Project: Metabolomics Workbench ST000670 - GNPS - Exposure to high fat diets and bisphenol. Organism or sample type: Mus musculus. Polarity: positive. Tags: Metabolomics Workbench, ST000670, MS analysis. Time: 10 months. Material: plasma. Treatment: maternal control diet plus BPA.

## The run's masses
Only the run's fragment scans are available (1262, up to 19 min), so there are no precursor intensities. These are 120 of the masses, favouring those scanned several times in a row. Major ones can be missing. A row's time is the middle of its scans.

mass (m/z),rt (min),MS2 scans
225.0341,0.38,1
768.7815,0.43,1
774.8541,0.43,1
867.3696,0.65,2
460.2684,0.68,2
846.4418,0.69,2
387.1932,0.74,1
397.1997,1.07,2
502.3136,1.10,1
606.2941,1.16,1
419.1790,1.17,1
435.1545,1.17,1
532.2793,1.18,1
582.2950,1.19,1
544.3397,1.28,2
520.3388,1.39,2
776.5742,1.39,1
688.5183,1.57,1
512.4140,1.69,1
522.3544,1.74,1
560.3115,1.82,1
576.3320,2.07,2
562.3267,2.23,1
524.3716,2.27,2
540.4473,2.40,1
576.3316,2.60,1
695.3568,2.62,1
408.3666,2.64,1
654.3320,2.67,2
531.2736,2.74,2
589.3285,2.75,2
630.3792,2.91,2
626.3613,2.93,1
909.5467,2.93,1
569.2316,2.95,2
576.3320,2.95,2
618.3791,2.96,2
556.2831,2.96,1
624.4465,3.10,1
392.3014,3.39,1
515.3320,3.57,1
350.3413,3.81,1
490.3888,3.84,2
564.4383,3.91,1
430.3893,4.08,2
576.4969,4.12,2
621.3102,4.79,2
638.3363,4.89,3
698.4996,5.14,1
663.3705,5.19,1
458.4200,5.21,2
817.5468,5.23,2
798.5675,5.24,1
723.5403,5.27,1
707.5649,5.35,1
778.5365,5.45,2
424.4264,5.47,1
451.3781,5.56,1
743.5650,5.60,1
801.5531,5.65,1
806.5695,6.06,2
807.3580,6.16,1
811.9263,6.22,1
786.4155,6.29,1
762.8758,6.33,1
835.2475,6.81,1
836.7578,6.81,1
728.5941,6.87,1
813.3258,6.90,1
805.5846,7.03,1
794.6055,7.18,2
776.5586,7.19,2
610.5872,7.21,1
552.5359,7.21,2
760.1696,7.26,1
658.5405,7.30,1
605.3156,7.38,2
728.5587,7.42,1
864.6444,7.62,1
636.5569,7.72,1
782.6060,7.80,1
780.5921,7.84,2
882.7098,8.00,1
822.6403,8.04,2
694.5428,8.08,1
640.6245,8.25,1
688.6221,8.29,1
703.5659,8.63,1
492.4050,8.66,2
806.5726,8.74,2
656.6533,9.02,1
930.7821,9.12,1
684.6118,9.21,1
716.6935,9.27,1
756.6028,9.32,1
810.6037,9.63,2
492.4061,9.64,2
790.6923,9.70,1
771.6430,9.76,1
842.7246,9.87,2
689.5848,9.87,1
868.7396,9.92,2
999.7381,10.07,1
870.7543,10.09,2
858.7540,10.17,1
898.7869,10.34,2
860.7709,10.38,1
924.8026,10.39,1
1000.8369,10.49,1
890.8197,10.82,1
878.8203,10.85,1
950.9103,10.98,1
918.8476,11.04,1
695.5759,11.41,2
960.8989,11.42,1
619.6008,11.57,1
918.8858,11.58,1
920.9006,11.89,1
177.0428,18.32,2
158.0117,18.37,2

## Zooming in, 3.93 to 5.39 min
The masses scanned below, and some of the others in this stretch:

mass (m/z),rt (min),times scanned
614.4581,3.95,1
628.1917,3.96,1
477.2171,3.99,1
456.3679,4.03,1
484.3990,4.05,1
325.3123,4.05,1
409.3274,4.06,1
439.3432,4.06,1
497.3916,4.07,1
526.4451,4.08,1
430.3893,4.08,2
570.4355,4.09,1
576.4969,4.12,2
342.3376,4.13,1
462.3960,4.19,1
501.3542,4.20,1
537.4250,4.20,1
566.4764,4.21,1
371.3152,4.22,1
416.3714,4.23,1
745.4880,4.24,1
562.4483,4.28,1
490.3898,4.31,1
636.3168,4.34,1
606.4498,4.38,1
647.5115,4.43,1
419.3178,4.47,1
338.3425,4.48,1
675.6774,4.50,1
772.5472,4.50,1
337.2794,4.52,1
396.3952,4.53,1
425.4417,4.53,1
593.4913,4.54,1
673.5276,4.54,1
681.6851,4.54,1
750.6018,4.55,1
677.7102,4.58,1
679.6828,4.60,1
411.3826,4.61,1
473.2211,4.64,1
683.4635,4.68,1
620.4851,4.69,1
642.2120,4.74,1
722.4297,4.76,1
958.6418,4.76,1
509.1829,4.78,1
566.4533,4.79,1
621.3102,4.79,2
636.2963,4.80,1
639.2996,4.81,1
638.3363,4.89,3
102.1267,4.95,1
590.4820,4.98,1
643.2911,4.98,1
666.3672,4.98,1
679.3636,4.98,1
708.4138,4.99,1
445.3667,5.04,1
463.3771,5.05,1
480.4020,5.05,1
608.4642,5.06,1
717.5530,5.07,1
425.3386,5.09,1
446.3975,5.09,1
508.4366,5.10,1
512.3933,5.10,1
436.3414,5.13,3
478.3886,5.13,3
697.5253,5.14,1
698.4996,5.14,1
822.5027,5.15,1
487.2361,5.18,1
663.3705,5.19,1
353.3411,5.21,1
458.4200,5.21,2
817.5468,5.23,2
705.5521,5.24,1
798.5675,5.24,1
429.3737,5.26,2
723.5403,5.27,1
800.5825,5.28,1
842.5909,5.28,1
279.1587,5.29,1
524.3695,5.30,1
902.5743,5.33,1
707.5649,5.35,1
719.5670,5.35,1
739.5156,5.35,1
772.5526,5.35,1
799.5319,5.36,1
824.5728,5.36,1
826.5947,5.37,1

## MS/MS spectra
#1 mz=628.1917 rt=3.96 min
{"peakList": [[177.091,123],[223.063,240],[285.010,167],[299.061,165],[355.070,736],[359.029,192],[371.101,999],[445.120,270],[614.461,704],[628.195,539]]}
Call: Reads as siloxane background ion. Confidence 0.95.

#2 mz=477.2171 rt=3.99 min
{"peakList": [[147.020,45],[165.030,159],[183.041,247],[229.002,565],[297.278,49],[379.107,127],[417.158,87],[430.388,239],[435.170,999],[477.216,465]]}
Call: Best ion formula, uncertain: C22H39O7P2+. Confidence 0.74. Class: Benzene and substituted derivatives.
Annotated peaks: 147.020 C5H8O3P+ | 165.030 C5H10O4P+ | 229.002 C5H11O6P2+ | 297.278 C19H37O2+ (C3H2O5P2 lost) | 379.107 C15H25O7P2+ (C7H14 lost) | 417.158 C19H31O6P2+ (C3H8O lost) | 435.170 C19H33O7P2+ (C3H6 lost) | 477.216 precursor

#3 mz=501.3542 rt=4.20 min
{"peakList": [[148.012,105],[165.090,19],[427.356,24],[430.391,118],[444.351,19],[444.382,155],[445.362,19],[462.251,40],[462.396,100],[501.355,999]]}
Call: Precursor loses C2H2O3 to 427.356. Formula: undetermined. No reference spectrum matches.

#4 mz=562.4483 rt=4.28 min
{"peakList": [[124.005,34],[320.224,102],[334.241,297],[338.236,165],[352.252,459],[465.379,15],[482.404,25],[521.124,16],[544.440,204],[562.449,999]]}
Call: Ion C31H64NO5S+, likely [M+H]+ of C31H63NO5S; structure open. Confidence 0.96. Class: Fatty Acyls.
Structure candidates for C31H63NO5S [M+H]+, most likely first: 0.25 3-hydroxy-2-(tetradecanoylamino)heptadecane-1-sulfonic acid, CCCCCCCCCCCCCCC(O)C(CS(=O)(=O)O)NC(=O)CCCCCCCCCCCCC | 0.16 3-hydroxy-2-(pentadecanoylamino)hexadecane-1-sulfonic acid, CCCCCCCCCCCCCCC(=O)NC(CS(=O)(=O)O)C(O)CCCCCCCCCCCCC | 0.59 not listed
Annotated peaks: 124.005 C2H6NO3S+ | 320.224 C16H34NO3S+ | 334.241 C17H36NO3S+ | 338.236 C16H36NO4S+ | 352.252 C17H38NO4S+ | 482.404 C29H56NO2S+ | 544.440 C31H62NO4S+ (H2O lost) | 562.449 precursor

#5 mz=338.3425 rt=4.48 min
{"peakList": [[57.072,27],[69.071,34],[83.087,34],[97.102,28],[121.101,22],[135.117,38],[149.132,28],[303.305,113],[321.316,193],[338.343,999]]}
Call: Lipid FA 22:1 amide (C22H43NO, [M+H]+), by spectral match. The chain is known only by its carbons and double bonds. Compound class: fatty acid amide.
Annotated peaks: 83.087 C6H11+ | 97.102 C7H13+ | 121.101 C9H13+ | 135.117 C10H15+ | 149.132 C11H17+ | 303.305 C22H39+ (H2O + NH3 lost) | 321.316 C22H41O+ (NH3 lost) | 338.343 precursor

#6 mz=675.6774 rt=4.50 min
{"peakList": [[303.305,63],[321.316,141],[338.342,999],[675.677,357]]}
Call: Comes out with scan 5, and the two masses fit one molecule, C22H43NO, as [M+H]+ there and [2M+H]+ here. The ion is then C44H87N2O2+.
Annotated peaks: 303.305 C22H39+ | 321.316 C22H41O+ | 338.342 C22H44NO+ | 675.677 precursor

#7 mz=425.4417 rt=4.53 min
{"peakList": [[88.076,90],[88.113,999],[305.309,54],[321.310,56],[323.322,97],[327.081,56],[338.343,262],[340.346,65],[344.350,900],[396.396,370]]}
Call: Low-mass fragments fit 88.113 C5H14N+, 88.076 C4H10NO+. Formula: undetermined. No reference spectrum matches.

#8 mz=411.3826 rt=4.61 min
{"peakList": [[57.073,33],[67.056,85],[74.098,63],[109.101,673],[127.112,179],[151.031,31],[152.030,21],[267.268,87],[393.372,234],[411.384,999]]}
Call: Ion formula C26H51O3+; adduct and structure open. Confidence 1.00. Class: Fatty Acyls.
Annotated peaks: 109.101 C8H13+ | 127.112 C8H15O+ | 267.268 C18H35O+ (C8H16O2 lost) | 393.372 C26H49O2+ (H2O lost) | 411.384 precursor

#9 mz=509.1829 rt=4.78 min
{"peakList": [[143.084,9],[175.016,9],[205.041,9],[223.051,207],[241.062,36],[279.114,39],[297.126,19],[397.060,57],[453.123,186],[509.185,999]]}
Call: Reads as metal adduct ion. Confidence 0.66.

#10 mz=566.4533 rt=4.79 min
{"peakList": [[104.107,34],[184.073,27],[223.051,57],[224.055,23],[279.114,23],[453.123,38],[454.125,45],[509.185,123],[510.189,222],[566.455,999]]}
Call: Best ion formula, uncertain: C30H65NO6P+.

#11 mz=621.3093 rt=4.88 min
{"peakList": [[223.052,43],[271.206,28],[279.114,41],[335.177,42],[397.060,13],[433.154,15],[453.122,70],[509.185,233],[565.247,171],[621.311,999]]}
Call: Ion C33H51O7P2+, likely [M+H]+ of C33H50O7P2; structure open. Confidence 0.93. Class: Benzene and substituted derivatives.
Annotated peaks: 223.052 C11H12O3P+ | 271.206 C19H27O+ | 397.060 C17H19O7P2+ | 433.154 C19H31O7P2+ (C14H20 lost) | 453.122 C21H27O7P2+ (C12H24 lost) | 509.185 C25H35O7P2+ (C8H16 lost) | 565.247 C29H43O7P2+ (C4H8 lost) | 621.311 precursor

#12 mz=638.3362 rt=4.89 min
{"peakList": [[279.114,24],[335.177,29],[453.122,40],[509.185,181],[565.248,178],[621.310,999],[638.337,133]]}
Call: Best ion formula, uncertain: C33H54NO7P2+. Confidence 0.59.
Structure candidates for C33H50O7P2 [M+NH4]+, most likely first: 0.39 CC(C)(C)c1ccc(OP2OCC3(CO2)COP(=O)(Oc2ccc(C(C)(C)C)cc2C(C)(C)C)OC3)c(C(C)(C)C)c1 | 0.61 not listed
Annotated peaks: 453.122 C21H27O7P2+ (C12H27N lost) | 509.185 C25H35O7P2+ (C8H19N lost) | 565.248 C29H43O7P2+ (C4H11N lost) | 621.310 C33H51O7P2+ (NH3 lost) | 638.337 precursor

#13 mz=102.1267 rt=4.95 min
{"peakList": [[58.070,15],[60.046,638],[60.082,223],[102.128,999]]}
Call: Best ion formula, uncertain: C6H16N+.

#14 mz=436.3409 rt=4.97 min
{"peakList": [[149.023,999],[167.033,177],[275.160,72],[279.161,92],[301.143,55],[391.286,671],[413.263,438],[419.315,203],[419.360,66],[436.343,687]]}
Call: Ion C26H46NO4+, likely [M+NH4]+ of C26H42O4; structure open. Confidence 0.87. Class: Benzene and substituted derivatives. This scan alone may not settle the call.
Annotated peaks: 149.023 C8H5O3+ | 167.033 C8H7O4+ | 279.161 C16H23O4+ (C10H23N lost) | 391.286 C24H39O4+ (C2H7N lost) | 419.315 C26H43O4+ (NH3 lost) | 436.343 precursor

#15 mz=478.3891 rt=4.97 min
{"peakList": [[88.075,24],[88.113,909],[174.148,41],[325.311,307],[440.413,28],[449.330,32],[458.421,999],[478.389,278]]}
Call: Best ion formula, uncertain: C29H52NO4+. This scan alone may not settle the call. Confidence 0.72.
Annotated peaks: 88.113 C5H14N+ | 174.148 C9H20NO2+ | 325.311 C21H41O2+ (C8H11NO2 lost) | 478.389 precursor

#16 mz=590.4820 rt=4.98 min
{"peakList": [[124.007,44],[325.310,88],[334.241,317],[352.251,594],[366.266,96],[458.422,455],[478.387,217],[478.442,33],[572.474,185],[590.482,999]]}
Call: Best ion formula, uncertain: C33H68NO5S+. This scan alone may not settle the call. Confidence 0.76.
Structure candidates for C33H67NO5S [M+H]+, most likely first: 0.15 2-(hexadecanoylamino)-3-hydroxyheptadecane-1-sulfonic acid, CCCCCCCCCCCCCCCC(=O)NC(CS(=O)(=O)O)C(O)CCCCCCCCCCCCCC | 0.04 3-hydroxy-2-(pentadecanoylamino)octadecane-1-sulfonic acid, CCCCCCCCCCCCCCCC(O)C(CS(=O)(=O)O)NC(=O)CCCCCCCCCCCCCC | 0.81 not listed
Annotated peaks: 124.007 C2H6NO3S+ | 325.310 C21H41O2+ | 334.241 C17H36NO3S+ | 352.251 C17H38NO4S+ | 366.266 C18H40NO4S+ | 458.422 C27H56NO4+ (C6H12OS lost) | 478.442 C31H60NS+ | 572.474 C33H66NO4S+ (H2O lost) | 590.482 precursor

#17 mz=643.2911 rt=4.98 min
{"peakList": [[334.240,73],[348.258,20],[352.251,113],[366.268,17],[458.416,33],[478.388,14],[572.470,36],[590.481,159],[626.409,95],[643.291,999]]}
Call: Best ion formula, uncertain: C33H50NaO7P2+. This scan alone may not settle the call.

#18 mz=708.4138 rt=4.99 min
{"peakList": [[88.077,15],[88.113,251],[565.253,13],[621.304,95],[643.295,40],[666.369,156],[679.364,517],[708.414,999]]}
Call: Precursor loses C3H6 to 666.369. Low-mass fragments fit 88.113 C5H14N+. Formula: undetermined. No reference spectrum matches.

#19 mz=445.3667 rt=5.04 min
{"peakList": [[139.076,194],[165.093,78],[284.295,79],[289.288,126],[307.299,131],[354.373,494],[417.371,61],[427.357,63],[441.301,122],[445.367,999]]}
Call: Ion formula C29H49O3+; adduct and structure open. This scan alone may not settle the call.

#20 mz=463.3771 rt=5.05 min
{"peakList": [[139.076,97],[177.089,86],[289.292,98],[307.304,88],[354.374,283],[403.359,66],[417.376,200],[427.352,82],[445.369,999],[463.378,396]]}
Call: Best ion formula, uncertain: C27H52NaO4+. This ion alone may not settle the call. Confidence 0.69.
Annotated peaks: 139.076 C8H11O2+ | 177.089 C9H14NaO2+ | 403.359 C27H47O2+ | 445.369 C27H50NaO3+ (H2O lost) | 463.378 precursor

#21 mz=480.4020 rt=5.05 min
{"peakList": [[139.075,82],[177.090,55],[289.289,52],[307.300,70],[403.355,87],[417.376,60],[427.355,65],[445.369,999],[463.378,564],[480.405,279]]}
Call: Ion C29H54NO4+, likely [M+NH4]+ of C29H50O4; structure open. Confidence 0.81.
Structure candidates for C29H50O4 [M+NH4]+, most likely first: 0.19 Alpha-Tocospiro A, CC(=O)C1(O)C(C)=C(C)C(=O)C12CCC(C)(CCCC(C)CCCC(C)CCCC(C)C)O2 | 0.12 CC1=C(C)C(=O)C2(CCC(C)(O)CCCC(C)CCCC(C)CCCC(C)C)OC2(C)C1=O | 0.07 CC(=O)C12OC(C)(CCCC(C)CCCC(C)CCCC(C)C)CCC1(O)C(=O)C(C)=C2C | 0.62 not listed
Annotated peaks: 139.075 C8H11O2+ | 177.090 C11H13O2+ | 289.289 C21H37+ (C8H17NO4 lost) | 307.300 C21H39O+ (C8H15NO3 lost) | 403.355 C27H47O2+ (C2H7NO2 lost) | 417.376 C28H49O2+ (CH5NO2 lost) | 427.355 C29H47O2+ (2 H2O + NH3 lost) | 445.369 C29H49O3+ (H2O + NH3 lost) | 463.378 C29H51O4+ (NH3 lost) | 480.405 precursor

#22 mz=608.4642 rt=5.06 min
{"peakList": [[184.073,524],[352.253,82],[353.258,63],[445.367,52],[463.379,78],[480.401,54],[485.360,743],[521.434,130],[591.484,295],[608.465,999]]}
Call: Likely the lipid PC O-24:0 (C32H66NO7P, [M+H]+). Confidence 0.77.
Annotated peaks: 184.073 C5H15NO4P+ | 445.367 C29H49O3+ | 463.379 C29H51O4+ | 485.360 C24H54O7P+ (C8H13N lost) | 521.434 C29H62O5P+ (C3H5NO2 lost) | 608.465 precursor

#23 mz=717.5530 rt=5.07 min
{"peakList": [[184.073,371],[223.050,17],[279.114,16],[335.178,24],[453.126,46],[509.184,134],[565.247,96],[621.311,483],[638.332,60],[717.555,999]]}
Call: Best ion formula, uncertain: C39H78N2O7P+. This scan alone may not settle the call.

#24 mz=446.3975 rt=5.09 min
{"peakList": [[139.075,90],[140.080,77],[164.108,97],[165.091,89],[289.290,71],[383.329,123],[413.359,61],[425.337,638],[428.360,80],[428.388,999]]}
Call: Best ion formula, uncertain: C29H52NO2+. This scan alone may not settle the call. Confidence 0.72.
Annotated peaks: 139.075 C8H11O2+ | 165.091 C10H13O2+ | 289.290 C21H37+ (C8H15NO2 lost) | 383.329 C27H43O+ | 428.388 C29H50NO+ (H2O lost)

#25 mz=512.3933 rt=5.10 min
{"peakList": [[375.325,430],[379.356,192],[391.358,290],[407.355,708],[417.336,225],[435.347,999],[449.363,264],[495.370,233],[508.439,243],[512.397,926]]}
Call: Ion C29H54NO6+, likely [M+NH4]+ of C29H50O6; structure open. Confidence 0.92.
Annotated peaks: 375.325 C25H43O2+ (C4H11NO4 lost) | 379.356 C25H47O2+ (C4H7NO4 lost) | 391.358 C26H47O2+ (C3H7NO4 lost) | 407.355 C26H47O3+ (C3H7NO3 lost) | 417.336 C27H45O3+ | 435.347 C27H47O4+ (C2H7NO2 lost) | 449.363 C28H49O4+ (CH5NO2 lost) | 495.370 C29H51O6+ (NH3 lost) | 512.397 precursor

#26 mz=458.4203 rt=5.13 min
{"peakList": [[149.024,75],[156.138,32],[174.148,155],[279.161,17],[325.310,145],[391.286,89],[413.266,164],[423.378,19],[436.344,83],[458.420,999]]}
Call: Best ion formula, uncertain: C27H56NO4+.

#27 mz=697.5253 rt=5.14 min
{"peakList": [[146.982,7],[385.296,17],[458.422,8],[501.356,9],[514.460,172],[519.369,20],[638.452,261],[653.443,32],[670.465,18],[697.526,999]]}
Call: [M+Na]+ of SM 32:1;O2, C37H75N2O6P. Confidence 0.94.
Annotated peaks: 638.452 C34H66NNaO6P+ (C3H9N lost) | 697.526 precursor

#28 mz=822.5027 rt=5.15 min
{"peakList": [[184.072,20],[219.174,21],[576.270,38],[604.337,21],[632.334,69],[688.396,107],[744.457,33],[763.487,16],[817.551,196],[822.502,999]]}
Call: Best ion formula, uncertain: C48H69N3NaO7+. This ion alone may not settle the call. Confidence 0.65.
Annotated peaks: 219.174 C15H23O+ | 744.457 C42H63N3NaO7+ (C6H6 lost) | 822.502 precursor

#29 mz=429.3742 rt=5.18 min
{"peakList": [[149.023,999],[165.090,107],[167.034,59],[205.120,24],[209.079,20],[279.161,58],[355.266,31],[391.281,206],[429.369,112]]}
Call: Best ion formula, uncertain: C29H49O2+. This scan alone may not settle the call. Much of the strong signal is not assigned to this ion.

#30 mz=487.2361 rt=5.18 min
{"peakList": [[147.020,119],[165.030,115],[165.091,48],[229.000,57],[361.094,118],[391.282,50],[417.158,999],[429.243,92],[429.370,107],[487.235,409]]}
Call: Ion C24H41O6P2+, likely [M+H]+ of C24H40O6P2; structure open. Confidence 0.76.
Structure candidates for C24H40O6P2 [M+H]+, most likely first: 0.20 CC(C)(C)COP1OCC2(CO1)COP(Oc1ccc(C(C)(C)C)cc1C(C)(C)C)OC2 (in silico) | 0.80 not listed
Annotated peaks: 147.020 C5H8O3P+ | 165.091 C10H13O2+ | 361.094 C15H23O6P2+ (C9H18 lost) | 417.158 C19H31O6P2+ (C5H10 lost) | 487.235 precursor

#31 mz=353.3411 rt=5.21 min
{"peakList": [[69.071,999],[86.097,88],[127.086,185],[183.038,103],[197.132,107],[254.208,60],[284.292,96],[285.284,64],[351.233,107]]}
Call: Low-mass fragments fit 86.097 C5H12N+, 69.071 C5H9+. Candidate ion formulas, none certain: C23H45O2+ 0.24. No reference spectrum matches.

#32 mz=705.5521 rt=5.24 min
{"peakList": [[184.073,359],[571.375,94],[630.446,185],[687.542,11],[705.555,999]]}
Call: Tentatively the lipid SM 33:1;O3 (C38H77N2O7P, [M+H]+). Confidence 0.53.
Annotated peaks: 184.073 C5H15NO4P+ | 705.555 precursor

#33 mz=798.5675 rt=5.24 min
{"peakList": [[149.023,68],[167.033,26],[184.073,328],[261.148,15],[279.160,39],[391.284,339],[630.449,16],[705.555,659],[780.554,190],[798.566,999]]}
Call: Best ion formula, uncertain: C44H81NO9P+. Confidence 0.76. Class: Glycerophospholipids.
Annotated peaks: 149.023 C8H5O3+ | 184.073 C5H15NO4P+ | 279.160 C16H23O4+ | 391.284 C24H39O4+ | 780.554 C44H79NO8P+ (H2O lost) | 798.566 precursor

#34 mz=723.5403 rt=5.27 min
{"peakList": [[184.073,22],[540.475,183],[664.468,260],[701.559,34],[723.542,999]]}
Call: Ion C39H77N2NaO6P+, likely [M+Na]+ of C39H77N2O6P; structure open. Confidence 0.84. Class: Sphingolipids.
Annotated peaks: 664.468 C36H68NNaO6P+ (C3H9N lost) | 723.542 precursor

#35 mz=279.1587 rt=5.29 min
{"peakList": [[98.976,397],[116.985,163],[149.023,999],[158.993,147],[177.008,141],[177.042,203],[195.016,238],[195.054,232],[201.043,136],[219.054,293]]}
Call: Ion C16H23O4+, likely [M+H]+ of C16H22O4; structure open. Much of the strong signal is not assigned to this ion.

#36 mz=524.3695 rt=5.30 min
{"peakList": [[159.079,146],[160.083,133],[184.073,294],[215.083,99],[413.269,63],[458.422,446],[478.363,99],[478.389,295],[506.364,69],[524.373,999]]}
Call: lysophosphatidylcholine; LPC 18:0; C26H54NO7P; [M+H]+.
Annotated peaks: 159.079 C11H11O+ | 184.073 C5H15NO4P+ | 215.083 C10H16O3P+ | 413.269 C19H42O7P+ (C7H13N lost) | 478.363 C25H53NO5P+ (CH2O2 lost) | 506.364 C26H53NO6P+ (H2O lost) | 524.373 precursor

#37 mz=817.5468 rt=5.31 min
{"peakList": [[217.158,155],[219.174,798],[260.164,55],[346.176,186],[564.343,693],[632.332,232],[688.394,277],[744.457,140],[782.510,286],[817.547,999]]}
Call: Ion C48H73N4O7+, likely [M+NH4]+ of C48H69N3O7; structure open. Confidence 0.74. Class: Benzene and substituted derivatives.
Structure candidates for C48H69N3O7 [M+NH4]+, most likely first: 0.12 CC(C)(C)c1cc(Cn2c(=O)n(Cc3cc(C(C)(C)C)c(O)c(C(C)(C)C)c3)c(=O)n(C(O)c3cc(C(C)(C)C)c(O)c(C(C)(C)C)c3)c2=O)cc(C(C)(C)C)c1O (in silico) | 0.04 CC(C)(C)c1cc(Cn2c(=O)n(Cc3cc(C(C)(C)C)c(O)c(C(C)(C)C)c3)c(=O)n(Cc3cc(C(C)(C)C)c(O)c(C(C)(C)CO)c3)c2=O)cc(C(C)(C)C)c1O (in silico) | 0.84 not listed
Annotated peaks: 217.158 C15H21O+ | 219.174 C15H23O+ | 260.164 C16H22NO2+ | 346.176 C18H24N3O4+ | 564.343 C33H46N3O5+ | 632.332 C36H46N3O7+ (C12H27N lost) | 688.394 C40H54N3O7+ (C8H19N lost) | 744.457 C44H62N3O7+ (C4H11N lost) | 782.510 C48H68N3O6+ (H2O + NH3 lost) | 817.547 precursor

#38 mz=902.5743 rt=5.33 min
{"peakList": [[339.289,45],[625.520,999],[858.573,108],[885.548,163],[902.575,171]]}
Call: Ion C47H85NO13P+, likely [M+NH4]+ of C47H81O13P; structure open. Confidence 1.00. Class: Glycerophospholipids.
Annotated peaks: 339.289 C21H39O3+ | 885.548 C47H82O13P+ (NH3 lost) | 902.575 precursor

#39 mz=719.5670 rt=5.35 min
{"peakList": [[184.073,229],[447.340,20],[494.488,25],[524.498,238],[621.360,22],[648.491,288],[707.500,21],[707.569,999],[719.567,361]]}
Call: Candidate ion formulas, none certain: C39H80N2O7P+ 0.12. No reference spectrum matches.

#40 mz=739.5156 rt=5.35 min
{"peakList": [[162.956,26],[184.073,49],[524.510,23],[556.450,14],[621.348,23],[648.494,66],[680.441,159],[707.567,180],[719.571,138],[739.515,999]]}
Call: Comes out with scan 34, and the two masses fit one molecule, C39H77N2O6P, as [M+Na]+ there and [M+K]+ here. Without that clue: Precursor loses C3H9N to 680.441. Formula: undetermined. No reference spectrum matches.

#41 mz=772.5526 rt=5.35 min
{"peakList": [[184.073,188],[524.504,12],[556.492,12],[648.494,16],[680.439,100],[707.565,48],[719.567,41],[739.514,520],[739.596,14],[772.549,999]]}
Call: Likely the lipid PC 34:3;O (C42H78NO9P, [M+H]+). This scan alone may not settle the call. Confidence 0.74.
Annotated peaks: 184.073 C5H15NO4P+ | 772.549 precursor

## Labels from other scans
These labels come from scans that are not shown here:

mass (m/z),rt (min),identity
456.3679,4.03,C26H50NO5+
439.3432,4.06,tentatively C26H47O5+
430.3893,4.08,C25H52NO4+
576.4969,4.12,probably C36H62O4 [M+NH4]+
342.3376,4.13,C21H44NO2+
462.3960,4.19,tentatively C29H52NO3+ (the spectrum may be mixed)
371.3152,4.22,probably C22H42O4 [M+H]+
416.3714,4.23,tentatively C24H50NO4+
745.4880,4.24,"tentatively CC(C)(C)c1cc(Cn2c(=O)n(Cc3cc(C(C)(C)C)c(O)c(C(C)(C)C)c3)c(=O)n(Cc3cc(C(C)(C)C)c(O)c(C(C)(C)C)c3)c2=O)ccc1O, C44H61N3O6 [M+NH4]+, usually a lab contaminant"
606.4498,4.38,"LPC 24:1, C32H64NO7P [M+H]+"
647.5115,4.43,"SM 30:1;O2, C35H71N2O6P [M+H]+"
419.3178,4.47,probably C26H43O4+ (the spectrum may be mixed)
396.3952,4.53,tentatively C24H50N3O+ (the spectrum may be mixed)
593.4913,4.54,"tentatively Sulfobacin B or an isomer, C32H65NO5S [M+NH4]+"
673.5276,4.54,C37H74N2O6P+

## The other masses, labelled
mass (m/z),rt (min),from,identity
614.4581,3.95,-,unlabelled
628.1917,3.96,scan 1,probably a siloxane background ion
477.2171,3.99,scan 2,tentatively C22H39O7P2+
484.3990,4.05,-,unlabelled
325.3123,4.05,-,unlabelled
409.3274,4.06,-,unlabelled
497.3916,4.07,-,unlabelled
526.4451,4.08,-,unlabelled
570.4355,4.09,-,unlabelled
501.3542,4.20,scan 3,unlabelled
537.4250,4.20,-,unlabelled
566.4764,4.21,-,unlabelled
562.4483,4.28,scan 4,probably C31H63NO5S [M+H]+
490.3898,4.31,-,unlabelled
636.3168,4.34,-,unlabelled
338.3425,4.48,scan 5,"putatively FA 22:1 amide, C22H43NO [M+H]+, usually a lab contaminant"
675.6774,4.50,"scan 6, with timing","probably [2M+H]+ of the molecule that gives 338.3425 (putatively FA 22:1 amide), usually a lab contaminant"
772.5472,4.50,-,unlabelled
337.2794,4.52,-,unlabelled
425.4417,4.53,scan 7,unlabelled
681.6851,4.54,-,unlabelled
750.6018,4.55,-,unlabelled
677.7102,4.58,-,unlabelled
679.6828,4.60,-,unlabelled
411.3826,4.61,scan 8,C26H51O3+
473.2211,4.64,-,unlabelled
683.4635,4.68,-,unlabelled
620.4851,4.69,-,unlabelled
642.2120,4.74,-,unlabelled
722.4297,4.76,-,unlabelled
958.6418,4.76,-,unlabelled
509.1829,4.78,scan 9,probably a metal adduct ion
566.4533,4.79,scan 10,tentatively C30H65NO6P+
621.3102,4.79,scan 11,probably C33H50O7P2 [M+H]+
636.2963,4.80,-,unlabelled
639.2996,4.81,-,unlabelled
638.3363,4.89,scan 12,tentatively C33H54NO7P2+
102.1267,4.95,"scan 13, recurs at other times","tentatively C6H16N+ (perhaps background, or a peak's tail)"
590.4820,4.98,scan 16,tentatively C33H68NO5S+
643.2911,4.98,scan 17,tentatively C33H50NaO7P2+
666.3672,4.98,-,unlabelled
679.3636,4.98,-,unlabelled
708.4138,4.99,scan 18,unlabelled
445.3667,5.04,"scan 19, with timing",probably [M+H-H2O]+ of the molecule that gives 480.4020 (C29H50O4)
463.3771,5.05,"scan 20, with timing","tentatively C27H52NaO4+, though it may just be [M+H]+ of the molecule that gives 480.4020 (C29H50O4)"
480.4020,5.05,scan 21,probably C29H50O4 [M+NH4]+
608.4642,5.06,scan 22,"likely PC O-24:0, C32H66NO7P [M+H]+"
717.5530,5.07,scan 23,tentatively C39H78N2O7P+
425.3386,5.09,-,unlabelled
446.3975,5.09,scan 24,tentatively C29H52NO2+
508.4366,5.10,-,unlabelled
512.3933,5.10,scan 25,probably C29H50O6 [M+NH4]+
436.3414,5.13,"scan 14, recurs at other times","probably C26H42O4 [M+NH4]+ (perhaps background, or a peak's tail)"
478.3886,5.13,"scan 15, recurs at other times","tentatively C29H52NO4+ (perhaps background, or a peak's tail)"
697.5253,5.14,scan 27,"SM 32:1;O2, C37H75N2O6P [M+Na]+"
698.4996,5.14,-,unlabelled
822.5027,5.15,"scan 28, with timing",probably [M+Na]+ of the molecule that gives 817.5468 (C48H69N3O7)
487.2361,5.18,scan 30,probably C24H40O6P2 [M+H]+
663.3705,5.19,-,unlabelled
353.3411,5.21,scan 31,unlabelled
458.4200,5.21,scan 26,tentatively C27H56NO4+
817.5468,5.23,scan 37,probably C48H69N3O7 [M+NH4]+
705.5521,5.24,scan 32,"tentatively SM 33:1;O3, C38H77N2O7P [M+H]+"
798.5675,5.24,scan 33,tentatively C44H81NO9P+
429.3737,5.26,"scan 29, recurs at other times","tentatively C29H49O2+ (the spectrum may be mixed) (perhaps background, or a peak's tail)"
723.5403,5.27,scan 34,probably C39H77N2O6P [M+Na]+
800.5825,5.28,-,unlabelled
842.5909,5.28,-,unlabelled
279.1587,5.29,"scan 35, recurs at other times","probably C16H22O4 [M+H]+ (the spectrum may be mixed) (perhaps background, or a peak's tail)"
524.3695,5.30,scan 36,"LPC 18:0, C26H54NO7P [M+H]+"
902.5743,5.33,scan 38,probably C47H81O13P [M+NH4]+
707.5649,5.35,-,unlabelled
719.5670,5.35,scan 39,unlabelled
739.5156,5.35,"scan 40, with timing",probably [M+K]+ of the molecule that gives 723.5403 (C39H77N2O6P)
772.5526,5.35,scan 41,"likely PC 34:3;O, C42H78NO9P [M+H]+"
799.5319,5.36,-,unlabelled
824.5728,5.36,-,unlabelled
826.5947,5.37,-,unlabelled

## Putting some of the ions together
- At 4.48 min, 2 masses probably come from one molecule, putatively FA 22:1 amide (C22H43NO), usually a lab contaminant: 338.3425 [M+H]+ and 675.6774 [2M+H]+.
- At 5.05 min, 2 masses probably come from one molecule, C29H50O4: 480.4020 [M+NH4]+ and 445.3667 [M+H-H2O]+.
- At 5.23 min, 2 masses probably come from one molecule, C48H69N3O7: 817.5468 [M+NH4]+ and 822.5027 [M+Na]+.
- At 5.27 min, 2 masses probably come from one molecule, C39H77N2O6P: 723.5403 [M+Na]+ and 739.5156 [M+K]+.